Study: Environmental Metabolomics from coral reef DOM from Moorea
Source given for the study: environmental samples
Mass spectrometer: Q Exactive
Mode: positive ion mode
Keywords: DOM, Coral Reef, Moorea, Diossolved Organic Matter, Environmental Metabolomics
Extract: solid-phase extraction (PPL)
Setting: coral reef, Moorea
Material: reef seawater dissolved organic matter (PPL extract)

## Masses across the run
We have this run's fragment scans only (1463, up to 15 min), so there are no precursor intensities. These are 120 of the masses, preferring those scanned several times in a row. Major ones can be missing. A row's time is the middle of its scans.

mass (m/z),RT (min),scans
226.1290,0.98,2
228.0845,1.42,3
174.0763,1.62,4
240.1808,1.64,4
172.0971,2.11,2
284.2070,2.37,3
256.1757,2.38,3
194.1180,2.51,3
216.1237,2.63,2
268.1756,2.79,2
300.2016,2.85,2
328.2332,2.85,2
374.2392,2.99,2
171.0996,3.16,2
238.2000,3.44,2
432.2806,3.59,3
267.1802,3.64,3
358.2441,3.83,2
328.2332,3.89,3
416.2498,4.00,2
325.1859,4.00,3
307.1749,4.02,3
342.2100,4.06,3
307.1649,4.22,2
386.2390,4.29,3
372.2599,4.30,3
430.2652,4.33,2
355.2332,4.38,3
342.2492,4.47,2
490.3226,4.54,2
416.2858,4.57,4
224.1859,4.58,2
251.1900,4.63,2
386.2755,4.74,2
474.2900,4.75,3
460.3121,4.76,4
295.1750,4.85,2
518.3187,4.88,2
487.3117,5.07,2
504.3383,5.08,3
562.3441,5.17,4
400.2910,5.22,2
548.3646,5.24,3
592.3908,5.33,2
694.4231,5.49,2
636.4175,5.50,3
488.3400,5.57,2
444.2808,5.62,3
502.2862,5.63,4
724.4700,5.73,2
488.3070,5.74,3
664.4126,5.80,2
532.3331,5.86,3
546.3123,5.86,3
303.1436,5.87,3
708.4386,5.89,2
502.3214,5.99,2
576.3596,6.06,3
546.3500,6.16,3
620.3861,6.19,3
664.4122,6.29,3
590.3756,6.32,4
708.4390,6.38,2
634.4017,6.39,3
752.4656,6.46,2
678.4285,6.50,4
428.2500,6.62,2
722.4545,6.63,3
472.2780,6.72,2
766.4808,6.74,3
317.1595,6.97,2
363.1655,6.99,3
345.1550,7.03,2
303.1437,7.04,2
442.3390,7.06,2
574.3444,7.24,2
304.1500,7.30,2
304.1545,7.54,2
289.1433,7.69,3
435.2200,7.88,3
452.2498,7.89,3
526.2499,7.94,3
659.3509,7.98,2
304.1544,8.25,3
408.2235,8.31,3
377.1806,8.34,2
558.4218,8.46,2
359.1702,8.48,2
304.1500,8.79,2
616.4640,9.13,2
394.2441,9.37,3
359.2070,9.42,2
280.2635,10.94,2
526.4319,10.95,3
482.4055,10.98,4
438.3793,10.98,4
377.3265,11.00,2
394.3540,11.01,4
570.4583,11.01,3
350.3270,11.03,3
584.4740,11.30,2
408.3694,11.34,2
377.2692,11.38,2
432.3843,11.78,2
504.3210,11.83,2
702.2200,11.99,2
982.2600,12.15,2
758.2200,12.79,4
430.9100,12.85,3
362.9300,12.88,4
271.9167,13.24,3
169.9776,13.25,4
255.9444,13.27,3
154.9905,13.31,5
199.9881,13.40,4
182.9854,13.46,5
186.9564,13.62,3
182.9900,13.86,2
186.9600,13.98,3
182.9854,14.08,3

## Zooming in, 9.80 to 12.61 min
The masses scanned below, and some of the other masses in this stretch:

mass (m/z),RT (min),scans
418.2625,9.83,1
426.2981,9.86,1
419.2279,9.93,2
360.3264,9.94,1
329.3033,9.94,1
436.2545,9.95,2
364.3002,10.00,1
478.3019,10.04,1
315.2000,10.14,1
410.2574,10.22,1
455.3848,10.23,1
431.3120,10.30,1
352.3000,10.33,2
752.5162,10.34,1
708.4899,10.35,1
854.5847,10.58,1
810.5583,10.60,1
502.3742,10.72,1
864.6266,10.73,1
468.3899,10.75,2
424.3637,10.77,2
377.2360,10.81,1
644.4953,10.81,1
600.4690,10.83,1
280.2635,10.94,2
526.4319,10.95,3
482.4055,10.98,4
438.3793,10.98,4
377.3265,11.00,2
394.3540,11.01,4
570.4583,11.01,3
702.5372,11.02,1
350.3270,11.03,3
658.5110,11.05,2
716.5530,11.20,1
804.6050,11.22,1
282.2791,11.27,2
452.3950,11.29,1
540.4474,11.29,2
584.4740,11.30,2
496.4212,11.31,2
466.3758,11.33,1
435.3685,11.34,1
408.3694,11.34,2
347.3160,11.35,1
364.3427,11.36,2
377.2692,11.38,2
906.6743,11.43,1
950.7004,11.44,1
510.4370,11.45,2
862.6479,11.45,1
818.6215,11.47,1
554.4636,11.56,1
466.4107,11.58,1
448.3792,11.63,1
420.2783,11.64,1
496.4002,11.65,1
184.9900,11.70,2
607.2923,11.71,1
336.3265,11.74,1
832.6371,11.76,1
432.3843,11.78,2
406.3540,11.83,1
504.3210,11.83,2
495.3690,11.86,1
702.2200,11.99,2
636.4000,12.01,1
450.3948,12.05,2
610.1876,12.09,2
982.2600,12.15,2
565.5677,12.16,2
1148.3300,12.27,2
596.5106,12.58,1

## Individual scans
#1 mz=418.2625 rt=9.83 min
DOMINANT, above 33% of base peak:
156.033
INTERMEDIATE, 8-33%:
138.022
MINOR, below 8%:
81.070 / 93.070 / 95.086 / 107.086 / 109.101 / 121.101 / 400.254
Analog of FA 18:2 amide of taurine; mass difference +30.0106, +CH2O. So [M+H]+ of C21H39NO5S. The formula is firmer than the structure.
Annotated peaks:
81.070 = C6H9+
93.070 = C7H9+
95.086 = C7H11+
107.086 = C8H11+
109.101 = C8H13+
121.101 = C9H13+
138.022 = C3H8NO3S+
156.033 = C3H10NO4S+

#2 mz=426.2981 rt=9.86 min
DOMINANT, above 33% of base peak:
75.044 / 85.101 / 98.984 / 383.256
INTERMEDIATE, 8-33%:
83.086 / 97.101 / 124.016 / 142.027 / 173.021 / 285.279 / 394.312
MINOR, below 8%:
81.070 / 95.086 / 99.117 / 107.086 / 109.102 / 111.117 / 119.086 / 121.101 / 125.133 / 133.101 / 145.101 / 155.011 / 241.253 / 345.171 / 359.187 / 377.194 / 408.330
A weak lead: LPE O-15:0, C20H44NO6P, [M+H]+.
Annotated peaks:
75.044 = C3H7O2+
81.070 = C6H9+
83.086 = C6H11+
85.101 = C6H13+
95.086 = C7H11+
97.101 = C7H13+
98.984 = H4O4P+
111.117 = C8H15+
119.086 = C9H11+
121.101 = C9H13+
124.016 = C2H7NO3P+
142.027 = C2H9NO4P+
173.021 = C3H10O6P+
285.279 = C18H37O2+
383.256 = C18H40O6P+ (loss of C2H5N)

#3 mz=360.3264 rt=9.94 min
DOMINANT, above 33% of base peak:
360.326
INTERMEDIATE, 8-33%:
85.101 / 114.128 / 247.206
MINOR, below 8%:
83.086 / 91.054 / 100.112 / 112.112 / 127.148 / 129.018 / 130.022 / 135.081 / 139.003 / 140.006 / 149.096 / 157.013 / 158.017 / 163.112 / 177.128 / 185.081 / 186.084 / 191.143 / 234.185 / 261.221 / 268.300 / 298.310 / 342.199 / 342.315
Composition C24H42NO+; not identified further.
Annotated peaks:
83.086 = C6H11+
85.101 = C6H13+
91.054 = C7H7+
100.112 = C6H14N+
112.112 = C7H14N+
114.128 = C7H16N+
127.148 = C9H19+
135.081 = C9H11O+
149.096 = C10H13O+
163.112 = C11H15O+
177.128 = C12H17O+
191.143 = C13H19O+
234.185 = C15H24NO+
247.206 = C17H27O+
261.221 = C18H29O+ (loss of C6H13N)
268.300 = C18H38N+ (loss of C6H4O)
360.326 = precursor

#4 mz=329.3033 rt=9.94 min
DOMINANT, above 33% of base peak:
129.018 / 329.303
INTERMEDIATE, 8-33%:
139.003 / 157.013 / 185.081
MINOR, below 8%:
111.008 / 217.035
By mass alone: 129.018 C5H5O4+, 111.008 C5H3O3+.

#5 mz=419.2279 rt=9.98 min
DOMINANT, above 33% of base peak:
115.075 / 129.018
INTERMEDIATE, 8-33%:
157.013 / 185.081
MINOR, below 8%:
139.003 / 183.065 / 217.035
Tentatively CCCCOC(=O)COC(=O)CC(O)(CC(=O)OCCCC)C(=O)OCCCC or a related isomer (C20H34O9, [M+H]+). Likely class: Carboxylic acids and derivatives.
Annotated peaks:
115.075 = C6H11O2+
129.018 = C5H5O4+
157.013 = C6H5O5+
185.081 = C9H13O4+

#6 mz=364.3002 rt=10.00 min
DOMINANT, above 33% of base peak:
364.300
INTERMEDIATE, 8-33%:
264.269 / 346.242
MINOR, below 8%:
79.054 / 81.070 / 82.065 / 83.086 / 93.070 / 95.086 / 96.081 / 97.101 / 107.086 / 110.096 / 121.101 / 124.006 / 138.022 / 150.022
By mass alone: 96.081 C6H10N+, 82.065 C5H8N+.

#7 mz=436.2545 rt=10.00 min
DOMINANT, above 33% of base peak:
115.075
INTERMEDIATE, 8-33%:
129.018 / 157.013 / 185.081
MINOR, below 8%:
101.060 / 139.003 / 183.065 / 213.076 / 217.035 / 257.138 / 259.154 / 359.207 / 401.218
Appears at about the same time as scan 5, and together they fit one molecule, C20H34O9, as [M+H]+ there and [M+NH4]+ here. Tentatively CCCCOC(=O)COC(=O)CC(O)(CC(=O)OCCCC)C(=O)OCCCC or a related isomer (C20H34O9, [M+NH4]+).
Annotated peaks:
115.075 = C6H11O2+
129.018 = C5H5O4+
157.013 = C6H5O5+
183.065 = C9H11O4+
185.081 = C9H13O4+
359.207 = C18H31O7+ (loss of C2H7NO2)

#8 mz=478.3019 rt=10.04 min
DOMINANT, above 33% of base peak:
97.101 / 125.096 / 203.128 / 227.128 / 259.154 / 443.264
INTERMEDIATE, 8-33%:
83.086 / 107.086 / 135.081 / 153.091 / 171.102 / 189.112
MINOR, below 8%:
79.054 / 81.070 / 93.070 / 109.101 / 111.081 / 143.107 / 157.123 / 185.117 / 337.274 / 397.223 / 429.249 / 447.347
Tentative composition C23H44NO9+.
Annotated peaks:
79.054 = C6H7+
81.070 = C6H9+
83.086 = C6H11+
93.070 = C7H9+
97.101 = C7H13+
107.086 = C8H11+
125.096 = C8H13O+
135.081 = C9H11O+
153.091 = C9H13O2+
157.123 = C9H17O2+
171.102 = C9H15O3+
189.112 = C9H17O4+
203.128 = C10H19O4+
227.128 = C12H19O4+
259.154 = C13H23O5+
443.264 = C23H39O8+ (loss of H2O + NH3)

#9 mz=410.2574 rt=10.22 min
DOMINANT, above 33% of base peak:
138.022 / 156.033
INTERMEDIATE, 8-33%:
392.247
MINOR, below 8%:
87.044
Ion C19H40NO6S+, likely [M+H]+ of C19H39NO6S; structure open.
Annotated peaks:
138.022 = C3H8NO3S+
156.033 = C3H10NO4S+
392.247 = C19H38NO5S+ (loss of H2O)

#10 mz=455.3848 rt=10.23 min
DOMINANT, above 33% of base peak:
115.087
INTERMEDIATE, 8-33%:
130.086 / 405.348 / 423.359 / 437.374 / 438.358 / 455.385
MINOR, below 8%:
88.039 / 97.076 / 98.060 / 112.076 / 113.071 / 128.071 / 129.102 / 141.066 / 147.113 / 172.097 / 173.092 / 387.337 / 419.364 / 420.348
Ion C26H51N2O4+, likely [M+H]+ of C26H50N2O4; structure open. Likely class: Carboxylic acids and derivatives.
Annotated peaks:
97.076 = C5H9N2+
115.087 = C5H11N2O+
130.086 = C6H12NO2+
172.097 = C8H14NO3+
405.348 = C25H45N2O2+
420.348 = C26H46NO3+ (loss of H2O + NH3)
423.359 = C25H47N2O3+ (loss of CH4O)
437.374 = C26H49N2O3+ (loss of H2O)
438.358 = C26H48NO4+ (loss of NH3)
455.385 = precursor

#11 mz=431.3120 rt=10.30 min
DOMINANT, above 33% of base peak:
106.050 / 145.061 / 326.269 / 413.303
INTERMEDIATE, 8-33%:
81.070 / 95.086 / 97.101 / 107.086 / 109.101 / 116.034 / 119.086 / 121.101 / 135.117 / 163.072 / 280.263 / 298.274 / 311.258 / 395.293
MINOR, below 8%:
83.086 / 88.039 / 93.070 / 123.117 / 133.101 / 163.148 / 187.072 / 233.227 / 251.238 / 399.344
Ion C22H43N2O6+, likely [M+H]+ of C22H42N2O6; structure open. Likely class: Carboxylic acids and derivatives.
Annotated peaks:
81.070 = C6H9+
83.086 = C6H11+
88.039 = C3H6NO2+
93.070 = C7H9+
95.086 = C7H11+
97.101 = C7H13+
106.050 = C3H8NO3+
107.086 = C8H11+
109.101 = C8H13+
116.034 = C4H6NO3+
119.086 = C9H11+
121.101 = C9H13+
123.117 = C9H15+
135.117 = C10H15+
145.061 = C5H9N2O3+
163.072 = C5H11N2O4+
163.148 = C12H19+
187.072 = C7H11N2O4+
233.227 = C17H29+
251.238 = C17H31O+
280.263 = C18H34NO+
298.274 = C18H36NO2+
311.258 = C19H35O3+
326.269 = C19H36NO3+

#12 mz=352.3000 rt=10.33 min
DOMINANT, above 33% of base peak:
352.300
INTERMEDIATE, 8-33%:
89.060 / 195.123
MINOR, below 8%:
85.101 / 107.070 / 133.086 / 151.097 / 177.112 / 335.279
Tentative composition C25H38N+. May be an in-source fragment.

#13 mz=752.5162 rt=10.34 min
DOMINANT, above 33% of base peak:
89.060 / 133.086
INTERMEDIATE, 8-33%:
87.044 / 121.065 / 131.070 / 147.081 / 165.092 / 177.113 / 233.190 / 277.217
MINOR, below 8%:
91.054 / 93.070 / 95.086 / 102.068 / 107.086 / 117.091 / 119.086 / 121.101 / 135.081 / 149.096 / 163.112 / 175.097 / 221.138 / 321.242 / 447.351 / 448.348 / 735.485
Tentatively CC(C)(C)CC(C)(C)c1ccc(OCCOCCOCCOCCOCCOCCOCCOCCOCCOCCOCCOCCO)cc1 (C38H70O13, [M+NH4]+).
Candidates for C38H70O13 [M+NH4]+, with the chance of each:
CC(C)(C)CC(C)(C)c1ccc(OCCOCCOCCOCCOCCOCCOCCOCCOCCOCCOCCOCCO)cc1 (0.58)
CCCCCCCCc1ccc(OCCOCCOCCOCCOCCOCCOCCOCCOCCOCCOCCOCCO)cc1 (0.08)
none of these (0.34)
Annotated peaks:
87.044 = C4H7O2+
89.060 = C4H9O2+
93.070 = C7H9+
107.086 = C8H11+
117.091 = C6H13O2+
121.065 = C8H9O+
131.070 = C6H11O3+
147.081 = C10H11O+
165.092 = C10H13O2+
175.097 = C8H15O4+
177.113 = C8H17O4+
233.190 = C16H25O+
277.217 = C18H29O2+

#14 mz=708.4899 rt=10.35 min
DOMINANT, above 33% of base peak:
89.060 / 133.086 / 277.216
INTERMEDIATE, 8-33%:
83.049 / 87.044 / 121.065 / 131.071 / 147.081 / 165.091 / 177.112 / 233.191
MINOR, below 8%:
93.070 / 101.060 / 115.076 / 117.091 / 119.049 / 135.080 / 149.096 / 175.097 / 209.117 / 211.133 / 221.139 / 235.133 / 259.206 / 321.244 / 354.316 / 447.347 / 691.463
Tentatively Octoxynol-11, CC(C)(C)CC(C)(C)c1ccc(OCCOCCOCCOCCOCCOCCOCCOCCOCCOCCOCCO)cc1 (C36H66O12, [M+NH4]+).
Candidates for C36H66O12 [M+NH4]+, with the chance of each:
Octoxynol-11, CC(C)(C)CC(C)(C)c1ccc(OCCOCCOCCOCCOCCOCCOCCOCCOCCOCCOCCO)cc1 (0.58)
CCCCCCCCc1ccc(OCCOCCOCCOCCOCCOCCOCCOCCOCCOCCOCCO)cc1 (0.08)
none of these (0.34)
Annotated peaks:
83.049 = C5H7O+
87.044 = C4H7O2+
89.060 = C4H9O2+
93.070 = C7H9+
101.060 = C5H9O2+
115.076 = C6H11O2+
121.065 = C8H9O+
131.071 = C6H11O3+
135.080 = C9H11O+
147.081 = C10H11O+
149.096 = C10H13O+
165.091 = C10H13O2+
175.097 = C8H15O4+
177.112 = C8H17O4+
209.117 = C12H17O3+
211.133 = C12H19O3+
233.191 = C16H25O+
259.206 = C18H27O+
277.216 = C18H29O2+
354.316 = C25H40N+
691.463 = C36H67O12+ (loss of NH3)

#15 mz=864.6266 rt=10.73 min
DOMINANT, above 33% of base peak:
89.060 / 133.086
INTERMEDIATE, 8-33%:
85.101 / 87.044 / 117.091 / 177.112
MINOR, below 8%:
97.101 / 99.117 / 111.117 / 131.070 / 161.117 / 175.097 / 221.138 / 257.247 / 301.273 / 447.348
Ion C42H90NO16+, likely [M+NH4]+ of C42H86O16; structure open. Likely class: Organooxygen compounds.
Annotated peaks:
85.101 = C6H13+
87.044 = C4H7O2+
89.060 = C4H9O2+
117.091 = C6H13O2+
131.070 = C6H11O3+
177.112 = C8H17O4+
257.247 = C16H33O2+

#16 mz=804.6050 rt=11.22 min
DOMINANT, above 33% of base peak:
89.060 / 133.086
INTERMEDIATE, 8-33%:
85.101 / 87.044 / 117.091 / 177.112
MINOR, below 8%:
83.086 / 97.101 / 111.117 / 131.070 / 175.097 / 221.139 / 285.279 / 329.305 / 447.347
Ion C40H86NO14+, likely [M+NH4]+ of C40H82O14; structure open.
Candidates for C40H82O14 [M+NH4]+, with the chance of each:
CCCCCCCCCCCCCCOCCOCCOCCOCCOCCOCCOCCOCCOCCOCCOCCOCCOCCO (0.49)
none of these (0.51)
Annotated peaks:
85.101 = C6H13+
87.044 = C4H7O2+
89.060 = C4H9O2+
97.101 = C7H13+
117.091 = C6H13O2+
177.112 = C8H17O4+

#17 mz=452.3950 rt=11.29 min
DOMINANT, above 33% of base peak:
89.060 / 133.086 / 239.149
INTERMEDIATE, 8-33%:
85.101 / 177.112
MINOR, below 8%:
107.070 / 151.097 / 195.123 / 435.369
[M+NH4]+ of C24H50O6; probably CCCCCCCCCCCCCCOCCOCCOCCOCCOCCO or a near isomer.
Annotated peaks:
85.101 = C6H13+
151.097 = C6H15O4+
195.123 = C8H19O5+
239.149 = C10H23O6+
435.369 = C24H51O6+ (loss of NH3)

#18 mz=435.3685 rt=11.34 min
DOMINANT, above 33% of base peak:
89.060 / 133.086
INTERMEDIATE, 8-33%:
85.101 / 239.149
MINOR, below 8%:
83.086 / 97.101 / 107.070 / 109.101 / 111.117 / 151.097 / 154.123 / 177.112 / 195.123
Appears at about the same time as scan 17, and together they fit one molecule, C24H50O6, as [M+NH4]+ there and [M+H]+ here. So this ion is probably C24H51O6+.
Annotated peaks:
83.086 = C6H11+
85.101 = C6H13+
97.101 = C7H13+
239.149 = C10H23O6+

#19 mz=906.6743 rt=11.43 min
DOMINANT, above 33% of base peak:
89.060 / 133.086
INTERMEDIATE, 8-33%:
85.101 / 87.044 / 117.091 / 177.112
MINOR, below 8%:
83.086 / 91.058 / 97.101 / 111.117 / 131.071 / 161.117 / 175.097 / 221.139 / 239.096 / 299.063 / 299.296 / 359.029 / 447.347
Ion C45H96NO16+, likely [M+NH4]+ of C45H92O16; structure open.
Candidates for C45H92O16 [M+NH4]+, with the chance of each:
CCCCCCCCCCCCCCCOCCOCCOCCOCCOCCOCCOCCOCCOCCOCCOCCOCCOCCOCCOCCO (0.22)
none of these (0.78)
Annotated peaks:
83.086 = C6H11+
85.101 = C6H13+
87.044 = C4H7O2+
89.060 = C4H9O2+
97.101 = C7H13+
117.091 = C6H13O2+
177.112 = C8H17O4+

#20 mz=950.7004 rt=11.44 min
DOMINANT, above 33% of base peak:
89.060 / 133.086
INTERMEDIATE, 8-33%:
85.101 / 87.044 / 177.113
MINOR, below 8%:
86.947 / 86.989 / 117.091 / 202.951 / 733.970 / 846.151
Ion C47H100NO17+, likely [M+NH4]+ of C47H96O17; structure open.
Candidates for C47H96O17 [M+NH4]+, with the chance of each:
CCCCCCCCCCCCCCCOCCOCCOCCOCCOCCOCCOCCOCCOCCOCCOCCOCCOCCOCCOCCOCCO (0.29)
none of these (0.71)
Annotated peaks:
85.101 = C6H13+
87.044 = C4H7O2+
89.060 = C4H9O2+
117.091 = C6H13O2+
177.113 = C8H17O4+

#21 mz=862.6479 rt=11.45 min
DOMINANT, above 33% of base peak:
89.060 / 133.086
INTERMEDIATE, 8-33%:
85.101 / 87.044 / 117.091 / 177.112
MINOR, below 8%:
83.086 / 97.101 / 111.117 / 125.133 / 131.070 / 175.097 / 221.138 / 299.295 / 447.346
Ion C43H92NO15+, likely [M+NH4]+ of C43H88O15; structure open. Likely class: Organooxygen compounds.
Annotated peaks:
83.086 = C6H11+
85.101 = C6H13+
87.044 = C4H7O2+
89.060 = C4H9O2+
97.101 = C7H13+
117.091 = C6H13O2+
131.070 = C6H11O3+
177.112 = C8H17O4+
447.346 = C28H47O4+

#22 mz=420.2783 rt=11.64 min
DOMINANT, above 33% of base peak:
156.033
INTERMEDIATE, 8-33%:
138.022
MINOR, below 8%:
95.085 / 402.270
Ion C21H42NO5S+, likely [M+H]+ of C21H41NO5S; structure open. Likely class: Fatty Acyls.
Candidates for C21H41NO5S [M+H]+, with the chance of each:
CCCCCCCCC=CCCCCCCCC(=O)NCC(O)CS(=O)(=O)O (in silico) (0.14)
none of these (0.86)
Annotated peaks:
138.022 = C3H8NO3S+
156.033 = C3H10NO4S+

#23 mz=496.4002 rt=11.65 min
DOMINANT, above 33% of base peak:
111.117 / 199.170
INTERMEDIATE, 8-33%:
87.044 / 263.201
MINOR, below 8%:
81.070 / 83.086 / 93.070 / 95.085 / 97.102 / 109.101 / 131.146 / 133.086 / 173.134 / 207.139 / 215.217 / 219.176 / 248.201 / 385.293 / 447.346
Composition C29H54NO5+; not identified further.
Annotated peaks:
81.070 = C6H9+
87.044 = C4H7O2+
95.085 = C7H11+
109.101 = C8H13+
111.117 = C8H15+
199.170 = C12H23O2+
207.139 = C13H19O2+
248.201 = C16H26NO+
263.201 = C17H27O2+

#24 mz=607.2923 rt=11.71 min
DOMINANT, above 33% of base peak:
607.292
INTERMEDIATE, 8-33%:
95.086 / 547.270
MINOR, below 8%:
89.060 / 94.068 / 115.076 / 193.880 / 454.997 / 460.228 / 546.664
By mass alone: 115.076 C6H11O2+, 95.086 C7H11+, 89.060 C4H9O2+. Commonly read as 89.060 (polyethylene glycol unit), though other structures fit. Tentative formulas, best first: C36H39N4O5+, score 0.09.

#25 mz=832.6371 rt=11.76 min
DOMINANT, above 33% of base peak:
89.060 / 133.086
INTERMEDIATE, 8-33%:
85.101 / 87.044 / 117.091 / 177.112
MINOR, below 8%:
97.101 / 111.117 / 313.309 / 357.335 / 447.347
Ion C42H90NO14+, likely [M+NH4]+ of C42H86O14; structure open.
Annotated peaks:
85.101 = C6H13+
87.044 = C4H7O2+
89.060 = C4H9O2+
97.101 = C7H13+
117.091 = C6H13O2+
177.112 = C8H17O4+

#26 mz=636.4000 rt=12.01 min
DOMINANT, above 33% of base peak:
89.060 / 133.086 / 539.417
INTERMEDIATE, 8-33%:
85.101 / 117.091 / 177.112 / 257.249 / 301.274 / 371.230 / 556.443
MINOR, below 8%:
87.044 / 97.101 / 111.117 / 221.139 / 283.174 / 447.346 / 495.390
[M+NH4]+ of C28H58O12S; probably CCCCCCCCCCCCOCCOCCOCCOCCOCCOCCOCCOCCOS(=O)(=O)O or a near isomer.
Annotated peaks:
85.101 = C6H13+
87.044 = C4H7O2+
89.060 = C4H9O2+
97.101 = C7H13+
111.117 = C8H15+
117.091 = C6H13O2+
177.112 = C8H17O4+
221.139 = C10H21O5+
257.249 = C16H33O2+
301.274 = C18H37O3+
539.417 = C28H59O9+ (loss of H3NO3S)

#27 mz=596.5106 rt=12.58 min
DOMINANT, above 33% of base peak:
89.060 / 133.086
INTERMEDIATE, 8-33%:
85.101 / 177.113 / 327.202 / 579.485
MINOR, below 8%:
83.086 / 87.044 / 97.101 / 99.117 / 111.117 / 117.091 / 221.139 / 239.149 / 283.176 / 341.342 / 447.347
Ion C32H70NO8+, likely [M+NH4]+ of C32H66O8; structure open.
Candidates for C32H66O8 [M+NH4]+, with the chance of each:
CCCCCCCCCCCCCCCCCCOCCOCCOCCOCCOCCOCCOCCO (0.51)
none of these (0.49)
Annotated peaks:
83.086 = C6H11+
85.101 = C6H13+
87.044 = C4H7O2+
97.101 = C7H13+
111.117 = C8H15+
117.091 = C6H13O2+
327.202 = C14H31O8+
579.485 = C32H67O8+ (loss of NH3)

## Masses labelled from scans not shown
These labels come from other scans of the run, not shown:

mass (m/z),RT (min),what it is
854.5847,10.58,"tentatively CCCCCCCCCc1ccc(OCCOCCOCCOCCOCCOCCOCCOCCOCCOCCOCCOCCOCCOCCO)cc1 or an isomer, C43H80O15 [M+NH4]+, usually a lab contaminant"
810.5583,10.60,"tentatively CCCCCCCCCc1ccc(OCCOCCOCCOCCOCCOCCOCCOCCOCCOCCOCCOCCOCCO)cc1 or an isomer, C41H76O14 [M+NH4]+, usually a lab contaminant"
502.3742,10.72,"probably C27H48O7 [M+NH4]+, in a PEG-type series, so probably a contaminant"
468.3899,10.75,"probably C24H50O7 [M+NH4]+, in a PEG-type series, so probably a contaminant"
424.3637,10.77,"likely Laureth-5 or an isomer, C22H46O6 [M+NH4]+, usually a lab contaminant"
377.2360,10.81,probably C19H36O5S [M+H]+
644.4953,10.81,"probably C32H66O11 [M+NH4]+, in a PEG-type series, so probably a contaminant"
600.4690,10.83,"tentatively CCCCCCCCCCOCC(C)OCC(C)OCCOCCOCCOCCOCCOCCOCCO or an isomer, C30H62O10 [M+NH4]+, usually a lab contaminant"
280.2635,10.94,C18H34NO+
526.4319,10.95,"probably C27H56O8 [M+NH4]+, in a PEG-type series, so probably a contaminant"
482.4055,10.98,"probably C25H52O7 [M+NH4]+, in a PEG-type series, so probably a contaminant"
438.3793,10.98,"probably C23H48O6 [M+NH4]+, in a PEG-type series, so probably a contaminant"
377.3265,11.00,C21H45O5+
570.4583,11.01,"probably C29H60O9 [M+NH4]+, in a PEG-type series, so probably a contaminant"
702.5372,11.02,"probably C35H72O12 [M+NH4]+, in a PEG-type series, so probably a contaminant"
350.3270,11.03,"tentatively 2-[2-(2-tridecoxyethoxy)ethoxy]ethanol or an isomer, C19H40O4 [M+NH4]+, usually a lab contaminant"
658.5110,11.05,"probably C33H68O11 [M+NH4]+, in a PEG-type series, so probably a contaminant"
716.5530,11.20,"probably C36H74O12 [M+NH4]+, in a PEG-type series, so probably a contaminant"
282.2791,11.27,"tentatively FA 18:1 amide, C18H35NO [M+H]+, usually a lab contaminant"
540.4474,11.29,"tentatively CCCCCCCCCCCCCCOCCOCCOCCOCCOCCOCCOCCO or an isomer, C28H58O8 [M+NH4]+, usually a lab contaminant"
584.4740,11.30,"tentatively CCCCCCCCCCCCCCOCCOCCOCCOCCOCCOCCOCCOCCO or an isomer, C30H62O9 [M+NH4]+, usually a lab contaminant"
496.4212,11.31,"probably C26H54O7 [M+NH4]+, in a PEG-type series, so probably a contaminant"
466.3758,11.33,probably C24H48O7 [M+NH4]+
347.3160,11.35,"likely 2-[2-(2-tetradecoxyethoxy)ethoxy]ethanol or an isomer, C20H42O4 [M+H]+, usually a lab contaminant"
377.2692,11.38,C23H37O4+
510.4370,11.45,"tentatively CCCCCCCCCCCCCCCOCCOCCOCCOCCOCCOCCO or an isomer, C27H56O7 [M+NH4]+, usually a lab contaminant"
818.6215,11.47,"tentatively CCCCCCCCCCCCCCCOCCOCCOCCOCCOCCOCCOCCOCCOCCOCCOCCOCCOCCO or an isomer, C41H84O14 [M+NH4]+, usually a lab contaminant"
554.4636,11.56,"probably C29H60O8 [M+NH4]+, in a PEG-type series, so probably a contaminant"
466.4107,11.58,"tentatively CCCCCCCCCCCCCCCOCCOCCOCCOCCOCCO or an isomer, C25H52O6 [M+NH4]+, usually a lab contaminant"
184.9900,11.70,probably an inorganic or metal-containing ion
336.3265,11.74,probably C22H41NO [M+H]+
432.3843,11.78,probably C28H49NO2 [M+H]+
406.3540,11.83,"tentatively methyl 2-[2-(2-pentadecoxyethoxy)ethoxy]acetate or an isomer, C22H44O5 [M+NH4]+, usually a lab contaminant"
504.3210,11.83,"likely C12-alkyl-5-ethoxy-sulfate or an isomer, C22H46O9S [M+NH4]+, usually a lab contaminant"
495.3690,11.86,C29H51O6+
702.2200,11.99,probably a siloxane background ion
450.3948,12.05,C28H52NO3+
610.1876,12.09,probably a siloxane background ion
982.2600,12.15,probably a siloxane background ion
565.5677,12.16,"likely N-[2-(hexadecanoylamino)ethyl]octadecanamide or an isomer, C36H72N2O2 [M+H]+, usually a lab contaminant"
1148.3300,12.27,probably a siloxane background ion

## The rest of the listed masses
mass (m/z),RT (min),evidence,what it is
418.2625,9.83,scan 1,probably C21H39NO5S [M+H]+
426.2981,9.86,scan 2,"tentatively LPE O-15:0, C20H44NO6P [M+H]+"
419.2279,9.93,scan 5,"tentatively CCCCOC(=O)COC(=O)CC(O)(CC(=O)OCCCC)C(=O)OCCCC or an isomer, C20H34O9 [M+H]+, usually a lab contaminant"
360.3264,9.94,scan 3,C24H42NO+
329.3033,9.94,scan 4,unlabelled
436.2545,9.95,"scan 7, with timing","probably [M+NH4]+ of the molecule that gives 419.2279 (C20H34O9), usually a lab contaminant"
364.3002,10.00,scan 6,unlabelled
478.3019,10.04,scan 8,tentatively C23H44NO9+
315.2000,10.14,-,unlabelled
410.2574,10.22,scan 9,probably C19H39NO6S [M+H]+
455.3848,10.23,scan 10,probably C26H50N2O4 [M+H]+
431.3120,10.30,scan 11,probably C22H42N2O6 [M+H]+
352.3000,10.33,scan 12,tentatively C25H38N+
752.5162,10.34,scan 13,"tentatively CC(C)(C)CC(C)(C)c1ccc(OCCOCCOCCOCCOCCOCCOCCOCCOCCOCCOCCOCCO)cc1, C38H70O13 [M+NH4]+, usually a lab contaminant"
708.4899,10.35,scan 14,"tentatively Octoxynol-11, C36H66O12 [M+NH4]+, usually a lab contaminant"
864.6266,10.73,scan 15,"probably C42H86O16 [M+NH4]+, in a PEG-type series, so probably a contaminant"
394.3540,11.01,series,"likely an ethoxylated polymer, one of a series with steps of C2H4O"
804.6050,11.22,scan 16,"probably C40H82O14 [M+NH4]+, in a PEG-type series, so probably a contaminant"
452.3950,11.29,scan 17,"likely CCCCCCCCCCCCCCOCCOCCOCCOCCOCCO or an isomer, C24H50O6 [M+NH4]+, usually a lab contaminant"
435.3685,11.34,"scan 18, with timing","probably [M+H]+ of the molecule that gives 452.3950 (likely CCCCCCCCCCCCCCOCCOCCOCCOCCOCCO or an isomer), usually a lab contaminant"
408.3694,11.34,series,"likely an ethoxylated polymer, one of a series with steps of C2H4O"
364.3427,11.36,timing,"probably [M+NH4]+ of the molecule that gives 347.3160 (likely 2-[2-(2-tetradecoxyethoxy)ethoxy]ethanol or an isomer), usually a lab contaminant"
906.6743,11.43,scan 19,probably C45H92O16 [M+NH4]+
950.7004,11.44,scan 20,probably C47H96O17 [M+NH4]+
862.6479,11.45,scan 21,probably C43H88O15 [M+NH4]+
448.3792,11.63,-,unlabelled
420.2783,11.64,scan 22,probably C21H41NO5S [M+H]+
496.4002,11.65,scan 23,C29H54NO5+
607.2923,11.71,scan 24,unlabelled
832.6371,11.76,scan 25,"probably C42H86O14 [M+NH4]+, in a PEG-type series, so probably a contaminant"
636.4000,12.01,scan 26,"likely CCCCCCCCCCCCOCCOCCOCCOCCOCCOCCOCCOCCOS(=O)(=O)O or an isomer, C28H58O12S [M+NH4]+, usually a lab contaminant"
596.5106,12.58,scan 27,"probably C32H66O8 [M+NH4]+, in a PEG-type series, so probably a contaminant"

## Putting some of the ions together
- At 9.93 min, 2 masses probably come from one molecule, tentatively CCCCOC(=O)COC(=O)CC(O)(CC(=O)OCCCC)C(=O)OCCCC or an isomer (C20H34O9), usually a lab contaminant: 419.2279 [M+H]+ and 436.2545 [M+NH4]+.
- At 11.29 min, 2 masses probably come from one molecule, likely CCCCCCCCCCCCCCOCCOCCOCCOCCOCCO or an isomer (C24H50O6), usually a lab contaminant: 452.3950 [M+NH4]+ and 435.3685 [M+H]+.
- At 11.35 min, 2 masses probably come from one molecule, likely 2-[2-(2-tetradecoxyethoxy)ethoxy]ethanol or an isomer (C20H42O4), usually a lab contaminant: 347.3160 [M+H]+ and 364.3427 [M+NH4]+.